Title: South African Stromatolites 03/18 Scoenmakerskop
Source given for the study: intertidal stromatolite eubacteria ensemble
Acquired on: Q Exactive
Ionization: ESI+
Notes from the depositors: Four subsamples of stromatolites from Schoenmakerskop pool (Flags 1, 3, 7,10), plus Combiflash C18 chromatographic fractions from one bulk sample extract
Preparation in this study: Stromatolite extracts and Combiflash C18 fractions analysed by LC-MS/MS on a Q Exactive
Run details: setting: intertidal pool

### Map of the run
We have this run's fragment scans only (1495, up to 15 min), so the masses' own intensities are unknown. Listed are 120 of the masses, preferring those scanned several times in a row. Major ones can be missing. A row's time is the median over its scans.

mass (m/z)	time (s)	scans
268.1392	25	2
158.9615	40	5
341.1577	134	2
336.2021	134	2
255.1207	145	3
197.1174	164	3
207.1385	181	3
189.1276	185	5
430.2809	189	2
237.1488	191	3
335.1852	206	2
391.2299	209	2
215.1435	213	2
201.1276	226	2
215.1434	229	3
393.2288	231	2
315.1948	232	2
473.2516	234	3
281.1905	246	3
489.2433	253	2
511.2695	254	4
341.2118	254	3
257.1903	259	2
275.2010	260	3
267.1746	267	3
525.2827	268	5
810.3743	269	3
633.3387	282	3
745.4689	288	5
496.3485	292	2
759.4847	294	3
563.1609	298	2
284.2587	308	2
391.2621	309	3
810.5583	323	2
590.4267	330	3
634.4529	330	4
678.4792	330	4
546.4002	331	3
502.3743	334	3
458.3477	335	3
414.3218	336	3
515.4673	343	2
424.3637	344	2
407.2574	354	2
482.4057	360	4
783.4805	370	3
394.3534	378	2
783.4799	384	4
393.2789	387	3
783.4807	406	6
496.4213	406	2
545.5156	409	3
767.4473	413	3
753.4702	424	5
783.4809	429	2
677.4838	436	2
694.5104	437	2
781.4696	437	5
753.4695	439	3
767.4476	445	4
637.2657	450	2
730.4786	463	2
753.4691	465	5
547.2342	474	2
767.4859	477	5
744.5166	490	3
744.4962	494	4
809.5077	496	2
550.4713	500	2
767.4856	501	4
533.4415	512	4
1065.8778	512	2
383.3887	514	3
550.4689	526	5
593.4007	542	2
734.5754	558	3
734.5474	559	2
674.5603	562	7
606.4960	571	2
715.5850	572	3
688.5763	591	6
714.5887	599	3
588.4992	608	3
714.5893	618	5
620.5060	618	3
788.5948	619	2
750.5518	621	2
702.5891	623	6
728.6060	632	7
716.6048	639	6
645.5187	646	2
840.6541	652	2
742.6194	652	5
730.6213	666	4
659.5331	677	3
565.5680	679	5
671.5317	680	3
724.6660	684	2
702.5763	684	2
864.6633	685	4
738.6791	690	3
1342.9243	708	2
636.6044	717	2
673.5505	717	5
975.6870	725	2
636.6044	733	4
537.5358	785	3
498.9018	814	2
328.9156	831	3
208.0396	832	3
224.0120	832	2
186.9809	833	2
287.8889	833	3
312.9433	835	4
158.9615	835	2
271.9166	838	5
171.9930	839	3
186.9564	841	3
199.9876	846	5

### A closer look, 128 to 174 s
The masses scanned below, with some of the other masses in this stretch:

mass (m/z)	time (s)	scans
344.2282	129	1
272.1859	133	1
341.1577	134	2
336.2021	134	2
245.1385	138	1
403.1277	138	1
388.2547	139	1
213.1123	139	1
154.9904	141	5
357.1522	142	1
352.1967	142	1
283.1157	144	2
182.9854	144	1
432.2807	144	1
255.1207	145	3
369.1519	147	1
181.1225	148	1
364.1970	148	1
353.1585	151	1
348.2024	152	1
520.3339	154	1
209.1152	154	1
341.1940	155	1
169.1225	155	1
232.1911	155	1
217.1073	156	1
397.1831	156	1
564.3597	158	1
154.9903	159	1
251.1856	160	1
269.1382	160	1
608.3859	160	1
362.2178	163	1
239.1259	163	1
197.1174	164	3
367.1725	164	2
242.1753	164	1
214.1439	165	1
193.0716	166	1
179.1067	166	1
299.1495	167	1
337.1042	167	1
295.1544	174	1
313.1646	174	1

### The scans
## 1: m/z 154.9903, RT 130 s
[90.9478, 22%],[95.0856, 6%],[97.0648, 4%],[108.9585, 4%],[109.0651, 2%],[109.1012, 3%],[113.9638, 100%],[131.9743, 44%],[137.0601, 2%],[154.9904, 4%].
Probably not a sample metabolite as such: iron adduct ion, FeC4H7N2O+. Estimated probability 0.92.

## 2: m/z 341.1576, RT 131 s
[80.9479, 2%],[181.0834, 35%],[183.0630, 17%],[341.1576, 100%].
Ion formula C15H26NaO7+; adduct and structure open. Estimated probability 0.95.
Fragment ions: 181.0834: C8H14NaO3+; 183.0630: C7H12NaO4+; 341.1576: precursor

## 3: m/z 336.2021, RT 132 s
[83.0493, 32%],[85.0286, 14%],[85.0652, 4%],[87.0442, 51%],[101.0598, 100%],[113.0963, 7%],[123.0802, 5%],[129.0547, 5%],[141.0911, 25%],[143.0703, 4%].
C15H30NO7+; most likely C15H26O7 as [M+NH4]+. No structure assigned. Estimated probability 0.97.
Fragment ions: 83.0493: C5H7O+; 85.0286: C4H5O2+; 85.0652: C5H9O+; 87.0442: C4H7O2+; 101.0598: C5H9O2+; 113.0963: C7H13O+; 123.0802: C8H11O+; 129.0547: C6H9O3+; 141.0911: C8H13O2+; 143.0703: C7H11O3+

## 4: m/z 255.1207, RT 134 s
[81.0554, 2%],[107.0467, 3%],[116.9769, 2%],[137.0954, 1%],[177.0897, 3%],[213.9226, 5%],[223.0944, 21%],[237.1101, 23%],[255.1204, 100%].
C11H20NaO5+; most likely C11H20O5 as [M+Na]+. No structure assigned. Estimated probability 0.93.
Fragment ions: 107.0467: C5H8NaO+; 137.0954: C9H13O+; 177.0897: C9H14NaO2+ (loss of C2H6O3); 223.0944: C10H16NaO4+ (loss of CH4O); 237.1101: C11H18NaO4+ (loss of H2O); 255.1204: precursor

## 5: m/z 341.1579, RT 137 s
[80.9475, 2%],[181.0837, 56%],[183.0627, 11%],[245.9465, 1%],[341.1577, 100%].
Appears at about the same time as scan 3, and together they fit one molecule, C15H26O7, as [M+NH4]+ there and [M+Na]+ here. The ion is then C15H26NaO7+.
Fragment ions: 181.0837: C8H14NaO3+; 183.0627: C7H12NaO4+; 341.1577: precursor

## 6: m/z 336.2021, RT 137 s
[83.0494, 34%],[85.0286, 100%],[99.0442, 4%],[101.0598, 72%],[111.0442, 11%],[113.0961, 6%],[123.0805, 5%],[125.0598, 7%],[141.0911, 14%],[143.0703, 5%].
C15H30NO7+; most likely C15H26O7 as [M+NH4]+. No structure assigned. Estimated probability 0.99.
Fragment ions: 83.0494: C5H7O+; 85.0286: C4H5O2+; 99.0442: C5H7O2+; 101.0598: C5H9O2+; 111.0442: C6H7O2+; 113.0961: C7H13O+; 123.0805: C8H11O+; 125.0598: C7H9O2+; 141.0911: C8H13O2+; 143.0703: C7H11O3+

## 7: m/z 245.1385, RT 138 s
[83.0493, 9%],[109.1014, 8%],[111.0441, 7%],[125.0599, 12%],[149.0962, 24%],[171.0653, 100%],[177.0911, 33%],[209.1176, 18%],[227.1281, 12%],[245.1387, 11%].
C12H21O5+; most likely C12H20O5 as [M+H]+. No structure assigned. Estimated probability 0.96.
Fragment ions: 83.0493: C5H7O+; 109.1014: C8H13+; 111.0441: C6H7O2+; 125.0599: C7H9O2+; 149.0962: C10H13O+; 171.0653: C8H11O4+ (loss of C4H10O); 177.0911: C11H13O2+; 209.1176: C12H17O3+ (loss of 2 H2O); 227.1281: C12H19O4+ (loss of H2O); 245.1387: precursor

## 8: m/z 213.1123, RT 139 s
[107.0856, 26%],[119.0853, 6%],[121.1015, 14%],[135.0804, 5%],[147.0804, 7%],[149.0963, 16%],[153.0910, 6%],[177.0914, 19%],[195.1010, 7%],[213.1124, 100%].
C11H17O4+; most likely C11H16O4 as [M+H]+. No structure assigned. Estimated probability 0.90.
Fragment ions: 107.0856: C8H11+; 119.0853: C9H11+ (loss of C2H6O4); 121.1015: C9H13+ (loss of C2H4O4); 135.0804: C9H11O+ (loss of C2H6O3); 147.0804: C10H11O+; 149.0963: C10H13O+ (loss of CH2O2 + H2O); 153.0910: C9H13O2+ (loss of C2H4O2); 177.0914: C11H13O2+ (loss of 2 H2O); 195.1010: C11H15O3+ (loss of H2O); 213.1124: precursor

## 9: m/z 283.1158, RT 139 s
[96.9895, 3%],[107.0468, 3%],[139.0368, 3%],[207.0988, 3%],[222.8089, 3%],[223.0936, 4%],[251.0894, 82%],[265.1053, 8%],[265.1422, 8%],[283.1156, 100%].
C12H20NaO6+; most likely C12H20O6 as [M+Na]+. No structure assigned. Estimated probability 0.97.
Fragment ions: 207.0988: C10H16NaO3+ (loss of C2H4O3); 223.0936: C10H16NaO4+ (loss of C2H4O2); 251.0894: C11H16NaO5+ (loss of CH4O); 265.1053: C12H18NaO5+ (loss of H2O); 283.1156: precursor

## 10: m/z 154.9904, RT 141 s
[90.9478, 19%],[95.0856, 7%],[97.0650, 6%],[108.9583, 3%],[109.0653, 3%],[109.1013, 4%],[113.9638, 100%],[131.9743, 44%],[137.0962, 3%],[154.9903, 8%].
Probably not a sample metabolite as such: iron adduct ion, FeC4H7N2O+. Estimated probability 0.92.

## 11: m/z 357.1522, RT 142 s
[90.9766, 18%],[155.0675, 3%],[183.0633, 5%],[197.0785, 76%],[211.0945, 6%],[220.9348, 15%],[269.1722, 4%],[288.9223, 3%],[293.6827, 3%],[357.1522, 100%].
Tentative composition C15H26NaO8+. Another ion of the same compound would help confirm this. Estimated probability 0.81.
Fragment ions: 183.0633: C7H12NaO4+; 197.0785: C8H14NaO4+; 211.0945: C9H16NaO4+; 269.1722: C13H26NaO4+ (loss of C2O4); 357.1522: precursor

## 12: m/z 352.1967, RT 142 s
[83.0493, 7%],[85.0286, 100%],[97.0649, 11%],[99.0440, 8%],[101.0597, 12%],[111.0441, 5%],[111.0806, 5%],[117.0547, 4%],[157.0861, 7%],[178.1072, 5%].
Tentative composition C15H30NO8+. Estimated probability 0.83.
Fragment ions: 83.0493: C5H7O+; 85.0286: C4H5O2+; 97.0649: C6H9O+; 99.0440: C5H7O2+; 101.0597: C5H9O2+; 111.0441: C6H7O2+; 111.0806: C7H11O+; 117.0547: C5H9O3+; 157.0861: C8H13O3+; 178.1072: C7H16NO4+

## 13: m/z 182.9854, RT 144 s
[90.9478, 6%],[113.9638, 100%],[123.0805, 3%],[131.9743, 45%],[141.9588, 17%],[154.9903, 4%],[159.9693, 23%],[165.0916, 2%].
Reads as inorganic or metal-containing ion. Estimated probability 0.80.

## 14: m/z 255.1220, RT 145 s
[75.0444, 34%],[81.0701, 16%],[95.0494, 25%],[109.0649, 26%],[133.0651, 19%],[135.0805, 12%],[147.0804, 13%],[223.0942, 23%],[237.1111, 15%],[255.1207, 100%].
Losses from the precursor: H2O to 237.1111, C6H10O4 to 109.0649. Ranked ion formulas (unconfirmed): C13H19O5+ 0.87. Under C13H19O5+: assigned ions: 147.0804 C10H11O+, 135.0805 C9H11O+, 133.0651 C9H9O+, 109.0649 C7H9O+, 95.0494 C6H7O+, 81.0701 C6H9+, 75.0444 C3H7O2+. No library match.

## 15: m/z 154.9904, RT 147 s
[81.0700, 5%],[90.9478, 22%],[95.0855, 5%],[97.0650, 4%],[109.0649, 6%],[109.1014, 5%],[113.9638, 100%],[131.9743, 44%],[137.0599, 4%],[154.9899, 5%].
Probably not a sample metabolite as such: iron adduct ion, FeC4H7N2O+. Estimated probability 0.92.

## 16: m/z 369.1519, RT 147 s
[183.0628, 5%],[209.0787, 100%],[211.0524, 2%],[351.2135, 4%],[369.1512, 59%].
Tentative composition C16H26NaO8+. Estimated probability 0.89.
Fragment ions: 183.0628: C7H12NaO4+; 209.0787: C9H14NaO4+; 369.1512: precursor

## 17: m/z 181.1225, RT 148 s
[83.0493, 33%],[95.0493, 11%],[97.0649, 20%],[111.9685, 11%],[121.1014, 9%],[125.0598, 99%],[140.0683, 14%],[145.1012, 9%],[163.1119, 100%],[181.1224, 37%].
Ion formula C11H17O2+; adduct and structure open. Estimated probability 1.00.
Fragment ions: 83.0493: C5H7O+ (loss of C6H10O); 95.0493: C6H7O+ (loss of C5H10O); 97.0649: C6H9O+ (loss of C5H8O); 121.1014: C9H13+ (loss of C2H4O2); 125.0598: C7H9O2+ (loss of C4H8); 145.1012: C11H13+ (loss of 2 H2O); 163.1119: C11H15O+ (loss of H2O); 181.1224: precursor

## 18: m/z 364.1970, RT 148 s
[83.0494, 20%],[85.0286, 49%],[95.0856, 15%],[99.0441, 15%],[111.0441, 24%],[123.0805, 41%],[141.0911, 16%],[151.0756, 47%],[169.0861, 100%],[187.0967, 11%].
Tentative composition C16H30NO8+. Estimated probability 0.88.
Fragment ions: 83.0494: C5H7O+; 85.0286: C4H5O2+; 95.0856: C7H11+; 99.0441: C5H7O2+; 111.0441: C6H7O2+; 123.0805: C8H11O+; 141.0911: C8H13O2+; 151.0756: C9H11O2+; 169.0861: C9H13O3+; 187.0967: C9H15O4+

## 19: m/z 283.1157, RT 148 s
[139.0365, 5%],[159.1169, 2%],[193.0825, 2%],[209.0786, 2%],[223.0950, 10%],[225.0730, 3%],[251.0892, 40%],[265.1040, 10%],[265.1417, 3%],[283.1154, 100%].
C12H20NaO6+; most likely C12H20O6 as [M+Na]+. No structure assigned. Estimated probability 0.97.
Fragment ions: 139.0365: C5H8NaO3+; 209.0786: C9H14NaO4+ (loss of C3H6O2); 223.0950: C10H16NaO4+ (loss of C2H4O2); 225.0730: C9H14NaO5+ (loss of C3H6O); 251.0892: C11H16NaO5+ (loss of CH4O); 265.1040: C12H18NaO5+ (loss of H2O); 283.1154: precursor

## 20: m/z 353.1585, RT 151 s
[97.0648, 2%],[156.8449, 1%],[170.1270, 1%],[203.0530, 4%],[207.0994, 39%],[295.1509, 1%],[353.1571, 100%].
C16H26NaO7+; most likely C16H26O7 as [M+Na]+. No structure assigned. Another ion of the same compound would help confirm this. Estimated probability 0.79.
Fragment ions: 97.0648: C6H9O+; 203.0530: C6H12NaO6+; 207.0994: C10H16NaO3+; 353.1571: precursor

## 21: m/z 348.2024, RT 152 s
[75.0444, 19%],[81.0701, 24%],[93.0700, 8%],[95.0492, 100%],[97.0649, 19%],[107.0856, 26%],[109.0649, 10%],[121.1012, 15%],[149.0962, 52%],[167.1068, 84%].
Elutes with scan 20, and together they fit one molecule, C16H26O7, as [M+Na]+ there and [M+NH4]+ here. So this ion is probably C16H30NO7+.
Fragment ions: 75.0444: C3H7O2+; 81.0701: C6H9+; 93.0700: C7H9+; 95.0492: C6H7O+; 97.0649: C6H9O+; 107.0856: C8H11+; 109.0649: C7H9O+; 121.1012: C9H13+; 149.0962: C10H13O+; 167.1068: C10H15O2+

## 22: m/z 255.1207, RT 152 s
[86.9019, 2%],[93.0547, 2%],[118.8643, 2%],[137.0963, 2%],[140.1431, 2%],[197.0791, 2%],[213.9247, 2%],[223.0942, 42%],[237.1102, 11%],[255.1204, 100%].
C11H20NaO5+; most likely C11H20O5 as [M+Na]+. No structure assigned. Estimated probability 0.94.
Fragment ions: 93.0547: C3H9O3+; 137.0963: C9H13O+; 197.0791: C8H14NaO4+ (loss of C3H6O); 223.0942: C10H16NaO4+ (loss of CH4O); 237.1102: C11H18NaO4+ (loss of H2O); 255.1204: precursor

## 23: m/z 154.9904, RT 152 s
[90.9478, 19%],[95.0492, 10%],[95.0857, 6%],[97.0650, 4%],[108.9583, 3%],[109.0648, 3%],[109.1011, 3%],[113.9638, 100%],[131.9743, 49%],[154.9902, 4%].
Probably not a sample metabolite as such: iron adduct ion, FeC4H7N2O+. Estimated probability 0.92.

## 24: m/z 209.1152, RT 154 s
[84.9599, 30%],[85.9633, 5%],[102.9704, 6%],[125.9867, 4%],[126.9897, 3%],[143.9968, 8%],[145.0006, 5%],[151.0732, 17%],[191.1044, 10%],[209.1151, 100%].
Tentative composition C10H18NaO3+.

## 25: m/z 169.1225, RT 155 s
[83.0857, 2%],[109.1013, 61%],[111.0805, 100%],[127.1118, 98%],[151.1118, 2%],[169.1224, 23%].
Ion formula C10H17O2+; adduct and structure open. Estimated probability 1.00.
Fragment ions: 109.1013: C8H13+ (loss of C2H4O2); 111.0805: C7H11O+ (loss of C3H6O); 127.1118: C8H15O+ (loss of C2H2O); 169.1224: precursor

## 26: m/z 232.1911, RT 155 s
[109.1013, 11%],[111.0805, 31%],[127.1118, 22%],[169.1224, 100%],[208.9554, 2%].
C12H26NO3+; most likely C12H22O3 as [M+NH4]+. No structure assigned. Estimated probability 0.99.
Fragment ions: 109.1013: C8H13+; 111.0805: C7H11O+; 127.1118: C8H15O+; 169.1224: C10H17O2+

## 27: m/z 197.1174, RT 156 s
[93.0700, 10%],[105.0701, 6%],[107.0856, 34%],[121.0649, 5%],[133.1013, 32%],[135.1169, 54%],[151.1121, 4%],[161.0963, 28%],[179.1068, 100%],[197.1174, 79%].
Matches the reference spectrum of Loliolide. Formula C11H16O3, ion [M+H]+, structure CC1(C)CC(O)CC2(C)OC(=O)C=C12. Belongs to Organoheterocyclic compounds > Benzofurans.
Fragment ions: 93.0700: C7H9+; 105.0701: C8H9+ (loss of C3H8O3); 107.0856: C8H11+ (loss of C3H6O3); 121.0649: C8H9O+ (loss of C3H8O2); 133.1013: C10H13+ (loss of CH2O2 + H2O); 135.1169: C10H15+ (loss of CH2O3); 151.1121: C10H15O+ (loss of CH2O2); 161.0963: C11H13O+ (loss of 2 H2O); 179.1068: C11H15O2+ (loss of H2O); 197.1174: precursor

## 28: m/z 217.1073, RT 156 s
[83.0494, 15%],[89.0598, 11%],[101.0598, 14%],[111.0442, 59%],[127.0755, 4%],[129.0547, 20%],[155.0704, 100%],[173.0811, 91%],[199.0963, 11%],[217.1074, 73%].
Ion formula C10H17O5+; adduct and structure open. Estimated probability 0.99.
Fragment ions: 83.0494: C5H7O+; 89.0598: C4H9O2+; 101.0598: C5H9O2+; 111.0442: C6H7O2+; 129.0547: C6H9O3+ (loss of C4H8O2); 155.0704: C8H11O3+ (loss of C2H6O2); 173.0811: C8H13O4+ (loss of C2H4O); 199.0963: C10H15O4+ (loss of H2O); 217.1074: precursor

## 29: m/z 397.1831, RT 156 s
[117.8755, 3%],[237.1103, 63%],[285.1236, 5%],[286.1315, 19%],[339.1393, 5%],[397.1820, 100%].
Ion formula C18H30NaO8+; adduct and structure open. Estimated probability 0.94.
Fragment ions: 237.1103: C11H18NaO4+; 397.1820: precursor
Possible structures for C18H30O8 [M+Na]+ (probability): 0.15 COC1CCC2(OC)OC(C3CC4OC(OC)CCC4(OC)O3)CC2O1; 0.85 something else

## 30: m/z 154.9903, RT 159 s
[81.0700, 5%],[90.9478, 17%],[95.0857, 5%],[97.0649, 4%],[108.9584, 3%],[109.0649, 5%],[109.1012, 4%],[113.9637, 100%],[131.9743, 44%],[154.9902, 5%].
Probably not a sample metabolite as such: iron adduct ion, FeC4H7N2O+. Estimated probability 0.92.

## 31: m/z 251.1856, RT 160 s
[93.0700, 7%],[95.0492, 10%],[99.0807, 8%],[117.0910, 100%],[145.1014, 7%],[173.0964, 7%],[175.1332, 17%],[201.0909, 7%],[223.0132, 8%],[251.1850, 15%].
C12H27O5+; most likely C12H26O5 as [M+H]+. No structure assigned. Estimated probability 0.94. Likely class: Organooxygen compounds.
Fragment ions: 93.0700: C7H9+; 95.0492: C6H7O+; 99.0807: C6H11O+; 117.0910: C6H13O2+; 175.1332: C9H19O3+ (loss of C3H8O2); 251.1850: precursor
Possible structures for C12H26O5 [M+H]+ (probability): 0.16 Tetrapropylene glycol, CC(O)COC(C)COC(C)COC(C)CO; 0.07 3-[3-[3-(3-hydroxypropoxy)propoxy]propoxy]propan-1-ol, OCCCOCCCOCCCOCCCO; 0.06 CC(O)COC(C)COCC(C)OCC(C)O; 0.04 CC(O)COCC(C)OC(C)COCC(C)O; 0.67 something else

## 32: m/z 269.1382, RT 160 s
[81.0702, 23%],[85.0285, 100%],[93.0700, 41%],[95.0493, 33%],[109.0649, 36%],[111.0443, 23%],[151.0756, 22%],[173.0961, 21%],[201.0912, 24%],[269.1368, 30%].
Ion formula C14H21O5+; adduct and structure open. Estimated probability 0.98.
Fragment ions: 81.0702: C6H9+; 85.0285: C4H5O2+; 93.0700: C7H9+; 95.0493: C6H7O+; 109.0649: C7H9O+; 111.0443: C6H7O2+; 151.0756: C9H11O2+; 173.0961: C12H13O+; 201.0912: C13H13O2+; 269.1368: precursor

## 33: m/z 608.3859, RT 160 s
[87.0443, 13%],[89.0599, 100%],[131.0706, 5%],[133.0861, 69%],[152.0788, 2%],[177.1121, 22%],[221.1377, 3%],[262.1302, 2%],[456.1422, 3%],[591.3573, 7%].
Level 3: C26H54O14 | [M+NH4]+ | HO-PEG13-OH or isomer | OCCOCCOCCOCCOCCOCCOCCOCCOCCOCCOCCOCCOCCO.
Fragment ions: 87.0443: C4H7O2+; 89.0599: C4H9O2+; 133.0861: C6H13O3+; 177.1121: C8H17O4+; 221.1377: C10H21O5+

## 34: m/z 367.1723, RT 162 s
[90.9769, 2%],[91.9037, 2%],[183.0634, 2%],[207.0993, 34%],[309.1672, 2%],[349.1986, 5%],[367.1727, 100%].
Tentative composition C17H28NaO7+. Estimated probability 0.57.
Fragment ions: 183.0634: C7H12NaO4+; 207.0993: C10H16NaO3+; 309.1672: C15H26NaO5+ (loss of C2H2O2); 367.1727: precursor

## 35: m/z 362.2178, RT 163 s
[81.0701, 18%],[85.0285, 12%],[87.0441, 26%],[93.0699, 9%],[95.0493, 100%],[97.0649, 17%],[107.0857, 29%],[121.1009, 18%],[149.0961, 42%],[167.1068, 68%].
Tentative composition C17H32NO7+. Estimated probability 0.81.
Fragment ions: 81.0701: C6H9+; 85.0285: C4H5O2+; 87.0441: C4H7O2+; 93.0699: C7H9+; 95.0493: C6H7O+; 97.0649: C6H9O+; 107.0857: C8H11+; 121.1009: C9H13+; 149.0961: C10H13O+; 167.1068: C10H15O2+

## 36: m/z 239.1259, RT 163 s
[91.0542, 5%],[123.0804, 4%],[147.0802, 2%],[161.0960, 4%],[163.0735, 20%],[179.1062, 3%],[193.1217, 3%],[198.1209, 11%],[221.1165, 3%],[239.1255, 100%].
Tentative composition C11H20NaO4+. Estimated probability 0.84.
Fragment ions: 91.0542: C7H7+; 123.0804: C8H11O+; 147.0802: C10H11O+; 161.0960: C11H13O+; 163.0735: C8H12NaO2+ (loss of C3H8O2); 179.1062: C11H15O2+; 239.1255: precursor

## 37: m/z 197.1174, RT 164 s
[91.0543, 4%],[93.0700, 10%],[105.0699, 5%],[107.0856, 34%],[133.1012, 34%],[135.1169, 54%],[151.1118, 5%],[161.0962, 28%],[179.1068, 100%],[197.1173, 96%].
Loliolide, C11H16O3, [M+H]+, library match (level 2). SMILES CC1(C)CC(O)CC2(C)OC(=O)C=C12. Compound class: Organoheterocyclic compounds > Benzofurans.
Fragment ions: 91.0543: C7H7+; 93.0700: C7H9+; 105.0699: C8H9+ (loss of C3H8O3); 107.0856: C8H11+ (loss of C3H6O3); 133.1012: C10H13+ (loss of CH2O2 + H2O); 135.1169: C10H15+ (loss of CH2O3); 151.1118: C10H15O+ (loss of CH2O2); 161.0962: C11H13O+ (loss of 2 H2O); 179.1068: C11H15O2+ (loss of H2O); 197.1173: precursor

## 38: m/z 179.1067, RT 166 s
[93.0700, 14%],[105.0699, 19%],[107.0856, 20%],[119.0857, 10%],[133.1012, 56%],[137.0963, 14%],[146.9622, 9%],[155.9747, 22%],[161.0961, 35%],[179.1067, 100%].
Elutes with scan 27, and the two masses fit one molecule, C11H16O3, as [M+H]+ there and [M+H-H2O]+ here. The ion is then C11H15O2+.
Fragment ions: 93.0700: C7H9+ (loss of C4H6O2); 105.0699: C8H9+ (loss of C3H6O2); 107.0856: C8H11+ (loss of C3H4O2); 119.0857: C9H11+ (loss of C2H4O2); 133.1012: C10H13+ (loss of CH2O2); 137.0963: C9H13O+ (loss of C2H2O); 161.0961: C11H13O+ (loss of H2O); 179.1067: precursor

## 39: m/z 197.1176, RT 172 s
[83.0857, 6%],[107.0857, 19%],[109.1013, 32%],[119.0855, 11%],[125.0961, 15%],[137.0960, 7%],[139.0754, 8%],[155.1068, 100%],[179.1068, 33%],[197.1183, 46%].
Ion formula C11H17O3+; adduct and structure open. Estimated probability 1.00.
Fragment ions: 83.0857: C6H11+; 107.0857: C8H11+ (loss of C3H6O3); 109.1013: C8H13+ (loss of C3H4O3); 119.0855: C9H11+ (loss of C2H6O3); 125.0961: C8H13O+ (loss of C3H4O2); 137.0960: C9H13O+ (loss of C2H4O2); 139.0754: C8H11O2+ (loss of C3H6O); 155.1068: C9H15O2+ (loss of C2H2O); 179.1068: C11H15O2+ (loss of H2O); 197.1183: precursor

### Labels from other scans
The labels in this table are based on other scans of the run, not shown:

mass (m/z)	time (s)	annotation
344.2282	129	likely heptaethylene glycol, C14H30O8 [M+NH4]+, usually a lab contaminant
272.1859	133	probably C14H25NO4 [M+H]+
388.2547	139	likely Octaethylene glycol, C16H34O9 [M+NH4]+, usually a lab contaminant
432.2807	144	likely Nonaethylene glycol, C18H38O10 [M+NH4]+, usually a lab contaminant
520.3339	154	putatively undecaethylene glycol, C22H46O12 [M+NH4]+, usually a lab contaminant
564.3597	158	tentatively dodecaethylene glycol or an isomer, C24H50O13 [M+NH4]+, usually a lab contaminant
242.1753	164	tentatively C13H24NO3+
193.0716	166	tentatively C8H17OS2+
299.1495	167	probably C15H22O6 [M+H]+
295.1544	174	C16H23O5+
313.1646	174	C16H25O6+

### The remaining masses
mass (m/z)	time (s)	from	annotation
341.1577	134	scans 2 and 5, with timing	probably [M+Na]+ of the molecule that gives 336.2021 (C15H26O7)
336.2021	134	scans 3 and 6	probably C15H26O7 [M+NH4]+
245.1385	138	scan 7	probably C12H20O5 [M+H]+
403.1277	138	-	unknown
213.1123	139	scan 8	probably C11H16O4 [M+H]+
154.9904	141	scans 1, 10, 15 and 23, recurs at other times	probably an iron adduct ion (perhaps background, or a peak's tail)
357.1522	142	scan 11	tentatively C15H26NaO8+
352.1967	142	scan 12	tentatively C15H30NO8+
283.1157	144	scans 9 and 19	probably C12H20O6 [M+Na]+
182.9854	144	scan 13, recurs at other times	probably an inorganic or metal-containing ion (perhaps background, or a peak's tail)
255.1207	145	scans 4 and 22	probably C11H20O5 [M+Na]+
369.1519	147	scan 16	tentatively C16H26NaO8+
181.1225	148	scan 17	C11H17O2+
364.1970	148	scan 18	tentatively C16H30NO8+
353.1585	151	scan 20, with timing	probably [M+Na]+ of the molecule that gives 348.2024 (C16H26O7)
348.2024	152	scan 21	probably C16H26O7 [M+NH4]+
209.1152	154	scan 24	tentatively C10H18NaO3+
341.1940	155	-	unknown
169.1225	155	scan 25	C10H17O2+
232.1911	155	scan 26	probably C12H22O3 [M+NH4]+
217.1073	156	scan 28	C10H17O5+
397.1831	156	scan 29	C18H30NaO8+
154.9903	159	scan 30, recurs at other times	probably an iron adduct ion (perhaps background, or a peak's tail)
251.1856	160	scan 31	probably C12H26O5 [M+H]+
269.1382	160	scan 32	C14H21O5+
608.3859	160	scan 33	tentatively HO-PEG13-OH or an isomer, C26H54O14 [M+NH4]+, usually a lab contaminant
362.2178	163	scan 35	tentatively C17H32NO7+
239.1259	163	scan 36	tentatively C11H20NaO4+
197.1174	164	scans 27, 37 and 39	putatively Loliolide, C11H16O3 [M+H]+
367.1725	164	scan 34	tentatively C17H28NaO7+
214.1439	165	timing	probably [M+NH4]+ of the molecule that gives 197.1174 (putatively Loliolide)
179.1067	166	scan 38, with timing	probably [M+H-H2O]+ of the molecule that gives 197.1174 (putatively Loliolide)
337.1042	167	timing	probably [M+K]+ of the molecule that gives 299.1495 (C15H22O6)

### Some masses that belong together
- At 134 s, 2 masses probably come from one molecule, C15H26O7: 336.2021 [M+NH4]+ and 341.1577 [M+Na]+.
- At 152 s, 2 masses probably come from one molecule, C16H26O7: 348.2024 [M+NH4]+ and 353.1585 [M+Na]+.
- At 164 s, 3 masses probably come from one molecule, putatively Loliolide (C11H16O3): 197.1174 [M+H]+, 214.1439 [M+NH4]+ and 179.1067 [M+H-H2O]+.
- At 167 s, 2 masses probably come from one molecule, C15H22O6: 299.1495 [M+H]+ and 337.1042 [M+K]+.